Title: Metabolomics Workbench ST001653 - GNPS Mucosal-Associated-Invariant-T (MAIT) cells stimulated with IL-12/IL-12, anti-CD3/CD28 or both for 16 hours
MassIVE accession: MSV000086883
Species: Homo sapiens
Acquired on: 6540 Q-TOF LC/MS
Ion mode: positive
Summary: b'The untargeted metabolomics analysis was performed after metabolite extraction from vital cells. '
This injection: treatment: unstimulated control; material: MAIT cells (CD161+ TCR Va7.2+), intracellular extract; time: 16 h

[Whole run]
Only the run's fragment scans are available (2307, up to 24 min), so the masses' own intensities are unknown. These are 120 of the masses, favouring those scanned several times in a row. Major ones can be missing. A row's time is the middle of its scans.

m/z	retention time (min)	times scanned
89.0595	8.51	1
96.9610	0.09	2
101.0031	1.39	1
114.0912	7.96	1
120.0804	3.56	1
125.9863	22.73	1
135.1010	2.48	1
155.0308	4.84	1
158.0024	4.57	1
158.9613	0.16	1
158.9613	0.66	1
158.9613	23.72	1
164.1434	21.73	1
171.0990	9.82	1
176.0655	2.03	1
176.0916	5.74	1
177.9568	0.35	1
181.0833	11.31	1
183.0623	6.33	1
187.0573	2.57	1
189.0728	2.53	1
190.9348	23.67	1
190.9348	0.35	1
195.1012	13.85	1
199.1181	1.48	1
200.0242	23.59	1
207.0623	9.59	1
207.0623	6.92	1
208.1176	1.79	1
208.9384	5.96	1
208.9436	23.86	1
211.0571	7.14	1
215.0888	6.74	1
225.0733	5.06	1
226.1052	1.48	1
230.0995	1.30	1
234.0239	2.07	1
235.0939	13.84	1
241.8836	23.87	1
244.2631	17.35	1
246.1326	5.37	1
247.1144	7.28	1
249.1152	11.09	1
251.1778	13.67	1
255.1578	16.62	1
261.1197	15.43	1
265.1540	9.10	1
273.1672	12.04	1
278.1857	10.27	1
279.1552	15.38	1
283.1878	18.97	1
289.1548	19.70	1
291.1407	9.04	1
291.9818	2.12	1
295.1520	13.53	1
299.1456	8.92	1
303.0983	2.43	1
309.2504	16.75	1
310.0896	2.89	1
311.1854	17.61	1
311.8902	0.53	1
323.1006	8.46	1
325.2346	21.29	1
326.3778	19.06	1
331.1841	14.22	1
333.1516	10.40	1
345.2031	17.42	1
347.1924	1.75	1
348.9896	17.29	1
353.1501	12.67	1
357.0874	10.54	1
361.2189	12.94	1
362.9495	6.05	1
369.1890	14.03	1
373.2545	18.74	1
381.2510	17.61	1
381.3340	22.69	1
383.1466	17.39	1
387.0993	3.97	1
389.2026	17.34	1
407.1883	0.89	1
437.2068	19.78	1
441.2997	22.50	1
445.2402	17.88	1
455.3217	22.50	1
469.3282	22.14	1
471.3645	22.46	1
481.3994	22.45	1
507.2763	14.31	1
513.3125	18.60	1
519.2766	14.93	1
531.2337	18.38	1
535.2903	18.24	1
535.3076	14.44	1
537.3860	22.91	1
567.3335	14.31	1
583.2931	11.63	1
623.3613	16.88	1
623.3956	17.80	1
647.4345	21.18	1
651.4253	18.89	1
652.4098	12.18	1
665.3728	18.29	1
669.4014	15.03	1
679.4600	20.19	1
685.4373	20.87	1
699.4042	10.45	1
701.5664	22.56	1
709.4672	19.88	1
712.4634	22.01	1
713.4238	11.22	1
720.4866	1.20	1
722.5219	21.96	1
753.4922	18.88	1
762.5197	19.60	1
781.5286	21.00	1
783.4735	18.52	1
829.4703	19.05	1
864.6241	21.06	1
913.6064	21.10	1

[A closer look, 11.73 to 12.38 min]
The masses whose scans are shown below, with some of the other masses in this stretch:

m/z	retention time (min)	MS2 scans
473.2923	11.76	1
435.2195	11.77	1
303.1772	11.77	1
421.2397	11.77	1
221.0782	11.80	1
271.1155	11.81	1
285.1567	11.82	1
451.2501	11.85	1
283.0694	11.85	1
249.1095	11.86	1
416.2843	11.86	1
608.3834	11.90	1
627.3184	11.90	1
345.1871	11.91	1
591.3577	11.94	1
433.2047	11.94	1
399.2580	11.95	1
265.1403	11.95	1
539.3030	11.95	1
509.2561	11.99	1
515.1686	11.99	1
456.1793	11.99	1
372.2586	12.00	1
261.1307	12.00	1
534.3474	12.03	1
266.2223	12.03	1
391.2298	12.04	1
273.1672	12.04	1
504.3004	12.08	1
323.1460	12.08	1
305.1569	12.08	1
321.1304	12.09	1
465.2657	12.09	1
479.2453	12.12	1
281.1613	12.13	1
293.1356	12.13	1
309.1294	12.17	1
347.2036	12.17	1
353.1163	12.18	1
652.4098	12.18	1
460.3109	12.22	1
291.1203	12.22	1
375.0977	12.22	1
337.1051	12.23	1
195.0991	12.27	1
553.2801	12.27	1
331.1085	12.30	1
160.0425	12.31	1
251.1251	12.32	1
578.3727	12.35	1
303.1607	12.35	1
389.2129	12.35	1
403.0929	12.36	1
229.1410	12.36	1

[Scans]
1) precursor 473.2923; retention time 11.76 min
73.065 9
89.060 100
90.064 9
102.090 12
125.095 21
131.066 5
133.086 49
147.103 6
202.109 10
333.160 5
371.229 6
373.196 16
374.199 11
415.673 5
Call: Ion formula probably C21H45O11+. This ion alone may not settle the call. Confidence 0.51.

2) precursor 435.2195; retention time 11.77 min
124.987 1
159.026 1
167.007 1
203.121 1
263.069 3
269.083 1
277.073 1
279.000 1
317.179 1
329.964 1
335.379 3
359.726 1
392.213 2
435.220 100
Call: Mass differences fit HNCO to 392.213.

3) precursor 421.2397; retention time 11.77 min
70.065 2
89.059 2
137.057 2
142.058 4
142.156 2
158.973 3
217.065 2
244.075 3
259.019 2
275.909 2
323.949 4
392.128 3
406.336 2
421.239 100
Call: Fragments with one fitting formula: 89.059 C4H9O2+, 70.065 C4H8N+. Commonly read as 89.059 (polyethylene glycol unit), 70.065 (proline immonium), though other structures fit.

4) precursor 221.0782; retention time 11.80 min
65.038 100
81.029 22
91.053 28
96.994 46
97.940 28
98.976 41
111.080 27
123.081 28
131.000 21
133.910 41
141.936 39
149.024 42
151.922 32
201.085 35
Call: Fragment formulas: 123.081 C8H11O+, 65.038 C5H5+. Ion formula probably C10H14NaO4+. Some main peaks are unassigned, so the spectrum may be mixed.

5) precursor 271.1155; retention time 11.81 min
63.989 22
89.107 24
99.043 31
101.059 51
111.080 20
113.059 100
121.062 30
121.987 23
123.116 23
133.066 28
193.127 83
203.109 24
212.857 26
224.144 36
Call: Fragments with one fitting formula: 123.116 C9H15+, 89.107 C4H13N2+.

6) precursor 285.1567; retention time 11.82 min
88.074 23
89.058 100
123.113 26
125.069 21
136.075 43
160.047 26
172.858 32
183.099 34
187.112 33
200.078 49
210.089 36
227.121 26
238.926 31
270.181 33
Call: Unassigned.

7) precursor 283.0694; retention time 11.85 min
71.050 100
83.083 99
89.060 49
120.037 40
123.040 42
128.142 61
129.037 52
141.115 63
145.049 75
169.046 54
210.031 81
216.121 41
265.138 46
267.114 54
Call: Fragments with one fitting formula: 89.060 C4H9O2+, 71.050 C4H7O+. Commonly read as 89.060 (polyethylene glycol unit), though other structures fit.

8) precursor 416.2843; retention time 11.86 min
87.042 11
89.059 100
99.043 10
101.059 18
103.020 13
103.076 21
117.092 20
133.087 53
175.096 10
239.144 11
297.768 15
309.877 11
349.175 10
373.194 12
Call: Assigned product ions: 133.087 C6H13O3+, 117.092 C6H13O2+, 103.076 C5H11O2+, 101.059 C5H9O2+, 99.043 C5H7O2+, 89.059 C4H9O2+. Likely formula C18H38O9 ([M+NH4]+, ion C18H42NO9+). Confidence 0.75.
Candidates for C18H38O9 [M+NH4]+, with the chance of each: 3,6,9,12,15,18,21,24-octaoxahexacosan-1-ol, CCOCCOCCOCCOCCOCCOCCOCCOCCO, p=0.14; OCCOCCOCCOCCCOCCCOCCOCCOCCO, p=0.10; OCCOCCOCCOCCCCOCCOCCOCCOCCO, p=0.07; something else, p=0.69

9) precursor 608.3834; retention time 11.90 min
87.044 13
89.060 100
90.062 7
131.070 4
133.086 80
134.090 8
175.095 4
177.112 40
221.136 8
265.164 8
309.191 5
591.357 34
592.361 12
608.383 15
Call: Peaks explained: 133.086 C6H13O3+, 89.060 C4H9O2+. Formula C26H54O14, ion [M+NH4]+. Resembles HO-PEG13-OH (OCCOCCOCCOCCOCCOCCOCCOCCOCCOCCOCCOCCOCCO) but not peak for peak; possibly an isomer.

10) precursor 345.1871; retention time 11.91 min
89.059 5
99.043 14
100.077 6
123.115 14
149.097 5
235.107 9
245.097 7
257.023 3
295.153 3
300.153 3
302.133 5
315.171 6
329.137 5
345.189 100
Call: Fragments with one fitting formula: 89.059 C4H9O2+. Commonly read as 89.059 (polyethylene glycol unit), though other structures fit.

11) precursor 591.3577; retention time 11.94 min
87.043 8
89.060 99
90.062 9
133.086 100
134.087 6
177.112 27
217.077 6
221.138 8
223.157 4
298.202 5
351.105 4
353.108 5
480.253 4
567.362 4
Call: Elutes with scan 9, and together they fit one molecule, C26H54O14, as [M+NH4]+ there and [M+H]+ here. Assigned ions: 177.112 C8H17O4+, 133.086 C6H13O3+, 89.060 C4H9O2+. C26H54O14, [M+H]+: HO-PEG13-OH or an isomer (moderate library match). OCCOCCOCCOCCOCCOCCOCCOCCOCCOCCOCCOCCOCCO

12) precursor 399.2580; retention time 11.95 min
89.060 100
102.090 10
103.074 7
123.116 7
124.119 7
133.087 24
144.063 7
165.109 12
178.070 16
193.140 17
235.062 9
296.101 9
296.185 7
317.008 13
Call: Fragment formulas: 123.116 C9H15+, 89.060 C4H9O2+. Likely formula C18H38O9 ([M+H]+, ion C18H39O9+). Confidence 0.75.
Candidates for C18H38O9 [M+H]+, with the chance of each: OCCOCCOCCOCCCCOCCOCCOCCOCCO, p=0.29; OCCOCCOCCOCCCOCCCOCCOCCOCCO, p=0.26; 3,6,9,12,15,18,21,24-octaoxahexacosan-1-ol, CCOCCOCCOCCOCCOCCOCCOCCOCCO, p=0.09; something else, p=0.36

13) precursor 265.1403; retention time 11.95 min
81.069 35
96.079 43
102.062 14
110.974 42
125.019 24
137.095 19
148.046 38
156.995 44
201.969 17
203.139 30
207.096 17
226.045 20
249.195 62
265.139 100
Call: Fragments with one fitting formula: 81.069 C6H9+.

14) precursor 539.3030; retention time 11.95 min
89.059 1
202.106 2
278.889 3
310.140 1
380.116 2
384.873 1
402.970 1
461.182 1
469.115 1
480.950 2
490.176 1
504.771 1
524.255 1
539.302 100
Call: Composition C23H48NaO12+; not identified further. This ion alone may not settle the call.

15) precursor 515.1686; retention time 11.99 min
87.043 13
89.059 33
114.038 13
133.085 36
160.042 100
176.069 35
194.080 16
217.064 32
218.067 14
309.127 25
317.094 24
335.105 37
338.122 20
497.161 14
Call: Ranked ion formulas (unconfirmed): C22H31N2O10S+ 0.44. Mass differences fit C6H12O6 to 335.105. Fragments with one fitting formula: 89.059 C4H9O2+. Commonly read as 89.059 (polyethylene glycol unit), though other structures fit.

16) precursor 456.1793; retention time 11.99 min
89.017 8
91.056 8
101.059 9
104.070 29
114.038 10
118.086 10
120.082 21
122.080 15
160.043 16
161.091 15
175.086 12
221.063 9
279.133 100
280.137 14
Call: Fragments with one fitting formula: 161.091 C6H13N2O3+, 118.086 C5H12NO2+, 104.070 C4H10NO2+.

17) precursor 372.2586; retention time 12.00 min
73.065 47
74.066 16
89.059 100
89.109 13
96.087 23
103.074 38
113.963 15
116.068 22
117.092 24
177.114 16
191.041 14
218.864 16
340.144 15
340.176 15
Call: Fragments with one fitting formula: 89.059 C4H9O2+, 73.065 C4H9O+. Commonly read as 89.059 (polyethylene glycol unit), though other structures fit.

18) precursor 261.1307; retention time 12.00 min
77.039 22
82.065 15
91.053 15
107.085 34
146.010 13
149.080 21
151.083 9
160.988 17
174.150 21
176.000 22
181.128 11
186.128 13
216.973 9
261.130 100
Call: Fragments with one fitting formula: 107.085 C8H11+, 82.065 C5H8N+, 77.039 C6H5+.

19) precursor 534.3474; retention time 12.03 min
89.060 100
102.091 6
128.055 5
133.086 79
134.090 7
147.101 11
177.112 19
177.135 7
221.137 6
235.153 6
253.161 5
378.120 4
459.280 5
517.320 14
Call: Assigned product ions: 517.320 C23H49O12+, 235.153 C11H23O5+, 177.112 C8H17O4+, 147.101 C7H15O3+, 133.086 C6H13O3+, 89.060 C4H9O2+. Composition C23H52NO12+; not identified further. Confidence 0.99.

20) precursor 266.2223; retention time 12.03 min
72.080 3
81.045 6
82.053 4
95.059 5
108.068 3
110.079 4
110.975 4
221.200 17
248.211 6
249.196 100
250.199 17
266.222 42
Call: Assigned ions: 249.196 C15H25N2O+, 248.211 C15H26N3+, 221.200 C14H25N2+, 81.045 C4H5N2+. Composition C15H28N3O+; not identified further. Confidence 0.99.

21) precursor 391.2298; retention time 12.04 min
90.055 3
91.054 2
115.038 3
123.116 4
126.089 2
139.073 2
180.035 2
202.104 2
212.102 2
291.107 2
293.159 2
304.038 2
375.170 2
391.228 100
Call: Fragments with one fitting formula: 123.116 C9H15+, 115.038 C5H7O3+, 91.054 C7H7+, 90.055 C3H8NO2+. Commonly read as 91.054 (benzyl or tropylium), though other structures fit.

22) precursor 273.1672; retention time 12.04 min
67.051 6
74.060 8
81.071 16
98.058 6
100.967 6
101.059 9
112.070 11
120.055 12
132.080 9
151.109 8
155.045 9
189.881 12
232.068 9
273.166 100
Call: Fragments with one fitting formula: 132.080 C9H10N+, 120.055 C6H6N3+, 81.071 C6H9+, 74.060 C3H8NO+.

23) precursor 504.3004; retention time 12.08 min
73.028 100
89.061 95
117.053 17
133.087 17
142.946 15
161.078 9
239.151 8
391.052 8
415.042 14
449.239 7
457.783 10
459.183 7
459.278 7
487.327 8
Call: Peaks explained: 459.278 C20H43O11+, 73.028 C3H5O2+. Ion formula probably C21H46NO12+.

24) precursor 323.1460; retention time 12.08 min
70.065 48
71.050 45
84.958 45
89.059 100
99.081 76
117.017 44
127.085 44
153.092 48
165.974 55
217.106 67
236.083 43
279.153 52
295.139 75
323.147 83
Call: Fragments with one fitting formula: 153.092 C9H13O2+, 99.081 C6H11O+, 89.059 C4H9O2+, 70.065 C4H8N+. Commonly read as 89.059 (polyethylene glycol unit), 70.065 (proline immonium), though other structures fit.

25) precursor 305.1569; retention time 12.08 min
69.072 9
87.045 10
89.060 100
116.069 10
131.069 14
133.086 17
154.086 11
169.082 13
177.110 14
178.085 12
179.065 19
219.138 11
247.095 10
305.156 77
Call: Assigned product ions: 169.082 C7H14NaO3+, 133.086 C6H13O3+, 131.069 C6H11O3+, 89.060 C4H9O2+. Tentatively Hexaethylene glycol, OCCOCCOCCOCCOCCOCCO (C12H26O7, [M+Na]+). Confidence 0.61.
Candidates for C12H26O7 [M+Na]+, with the chance of each: Hexaethylene glycol, OCCOCCOCCOCCOCCOCCO, p=0.61; something else, p=0.39

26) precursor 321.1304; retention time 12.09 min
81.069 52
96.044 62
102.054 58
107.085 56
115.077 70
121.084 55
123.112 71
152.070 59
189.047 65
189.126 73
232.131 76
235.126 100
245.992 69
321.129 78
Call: Fragments with one fitting formula: 107.085 C8H11+, 81.069 C6H9+.

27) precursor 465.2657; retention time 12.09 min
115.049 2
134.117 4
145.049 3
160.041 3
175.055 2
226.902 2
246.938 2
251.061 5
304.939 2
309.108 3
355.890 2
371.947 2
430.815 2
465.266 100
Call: Fragments with one fitting formula: 134.117 C6H16NO2+.

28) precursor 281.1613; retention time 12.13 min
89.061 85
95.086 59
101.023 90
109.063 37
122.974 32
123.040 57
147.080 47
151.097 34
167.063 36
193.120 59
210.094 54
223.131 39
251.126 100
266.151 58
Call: Fragments with one fitting formula: 95.086 C7H11+.

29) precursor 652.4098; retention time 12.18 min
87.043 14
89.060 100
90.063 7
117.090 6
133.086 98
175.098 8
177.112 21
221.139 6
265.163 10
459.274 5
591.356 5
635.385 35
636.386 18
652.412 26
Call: Assigned product ions: 177.112 C8H17O4+, 133.086 C6H13O3+, 89.060 C4H9O2+. Level 3: C28H58O15 | [M+NH4]+ | HO-PEG14-OH or isomer | OCCOCCOCCOCCOCCOCCOCCOCCOCCOCCOCCOCCOCCOCCO

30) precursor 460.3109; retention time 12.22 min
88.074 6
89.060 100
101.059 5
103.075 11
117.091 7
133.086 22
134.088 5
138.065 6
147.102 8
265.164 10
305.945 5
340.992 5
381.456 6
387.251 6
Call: Assigned product ions: 147.102 C7H15O3+, 133.086 C6H13O3+, 103.075 C5H11O2+, 89.060 C4H9O2+. Likely formula C20H42O10 ([M+NH4]+, ion C20H46NO10+). Confidence 0.75.
Candidates for C20H42O10 [M+NH4]+, with the chance of each: OCCOCCOCCOCCOCCCCOCCOCCOCCOCCO, p=0.20; PEG-10EO, CCOCCOCCOCCOCCOCCOCCOCCOCCOCCO, p=0.16; COCCOCCOCCOCCOCCOCCOCCOCCOCCOC, p=0.03; something else, p=0.61

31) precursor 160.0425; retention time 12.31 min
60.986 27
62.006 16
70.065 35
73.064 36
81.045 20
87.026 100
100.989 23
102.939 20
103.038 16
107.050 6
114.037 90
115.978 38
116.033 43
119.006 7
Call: Likely formula C6H9NO2S ([M+H]+, ion C6H10NO2S+). Confidence 0.83.

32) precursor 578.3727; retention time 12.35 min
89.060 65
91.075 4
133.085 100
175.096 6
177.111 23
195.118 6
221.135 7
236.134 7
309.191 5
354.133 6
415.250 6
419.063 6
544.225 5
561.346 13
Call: Fragments: 133.085 C6H13O3+, 89.060 C4H9O2+. Likely formula C25H52O13 ([M+NH4]+, ion C25H56NO13+). Confidence 0.93. Likely class: Organooxygen compounds.

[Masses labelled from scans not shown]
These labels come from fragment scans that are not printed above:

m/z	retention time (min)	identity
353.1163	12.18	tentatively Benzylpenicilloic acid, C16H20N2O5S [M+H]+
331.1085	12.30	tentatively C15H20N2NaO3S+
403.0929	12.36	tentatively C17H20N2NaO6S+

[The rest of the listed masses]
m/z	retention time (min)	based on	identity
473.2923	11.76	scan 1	tentatively C21H45O11+
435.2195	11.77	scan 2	unlabelled
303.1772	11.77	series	likely an ethoxylated polymer, one of a series 44.026 Da apart in neutral mass
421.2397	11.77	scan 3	unlabelled
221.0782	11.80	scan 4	tentatively C10H14NaO4+ (the spectrum may be mixed)
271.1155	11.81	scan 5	unlabelled
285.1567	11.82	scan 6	unlabelled
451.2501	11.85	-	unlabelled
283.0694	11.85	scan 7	unlabelled
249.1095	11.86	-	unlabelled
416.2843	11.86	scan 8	probably C18H38O9 [M+NH4]+
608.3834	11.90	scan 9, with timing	probably [M+NH4]+ of the molecule that gives 591.3577 (tentatively HO-PEG13-OH or an isomer), usually a lab contaminant
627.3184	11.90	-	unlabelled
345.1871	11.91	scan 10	unlabelled
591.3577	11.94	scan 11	tentatively HO-PEG13-OH or an isomer, C26H54O14 [M+H]+, usually a lab contaminant
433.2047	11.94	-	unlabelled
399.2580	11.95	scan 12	probably C18H38O9 [M+H]+
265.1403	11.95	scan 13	unlabelled
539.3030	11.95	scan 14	probably C23H48NaO12+
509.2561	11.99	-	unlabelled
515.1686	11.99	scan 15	unlabelled
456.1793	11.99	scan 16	unlabelled
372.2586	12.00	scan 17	unlabelled
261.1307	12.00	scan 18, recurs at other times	unlabelled (perhaps background, or a peak's tail)
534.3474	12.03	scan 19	C23H52NO12+, in a PEG-type series, so probably a contaminant
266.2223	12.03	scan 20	C15H28N3O+
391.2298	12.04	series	likely an ethoxylated polymer, one of a series 44.026 Da apart in neutral mass
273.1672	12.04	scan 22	unlabelled
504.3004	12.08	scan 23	tentatively C21H46NO12+
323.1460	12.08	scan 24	unlabelled
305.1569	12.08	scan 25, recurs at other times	tentatively Hexaethylene glycol, C12H26O7 [M+Na]+, usually a lab contaminant (perhaps background, or a peak's tail)
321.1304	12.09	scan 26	unlabelled
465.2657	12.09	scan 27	unlabelled
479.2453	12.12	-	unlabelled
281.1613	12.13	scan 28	unlabelled
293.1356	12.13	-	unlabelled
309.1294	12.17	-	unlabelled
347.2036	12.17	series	likely an ethoxylated polymer, one of a series 44.026 Da apart in neutral mass
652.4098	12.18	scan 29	tentatively HO-PEG14-OH or an isomer, C28H58O15 [M+NH4]+, usually a lab contaminant
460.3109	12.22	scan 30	probably C20H42O10 [M+NH4]+
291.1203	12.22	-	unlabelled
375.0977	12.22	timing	probably [M+Na]+ of the molecule that gives 353.1163 (tentatively Benzylpenicilloic acid)
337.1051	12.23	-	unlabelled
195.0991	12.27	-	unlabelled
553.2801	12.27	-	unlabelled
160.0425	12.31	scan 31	probably C6H9NO2S [M+H]+
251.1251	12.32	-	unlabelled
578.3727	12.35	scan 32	probably C25H52O13 [M+NH4]+, in a PEG-type series, so probably a contaminant
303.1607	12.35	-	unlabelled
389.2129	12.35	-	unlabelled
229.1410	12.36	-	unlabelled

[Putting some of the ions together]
- At 11.94 min, 2 masses probably come from one molecule, tentatively HO-PEG13-OH or an isomer (C26H54O14), usually a lab contaminant: 591.3577 [M+H]+ and 608.3834 [M+NH4]+.
- At 12.18 min, 2 masses probably come from one molecule, tentatively Benzylpenicilloic acid (C16H20N2O5S): 353.1163 [M+H]+ and 375.0977 [M+Na]+.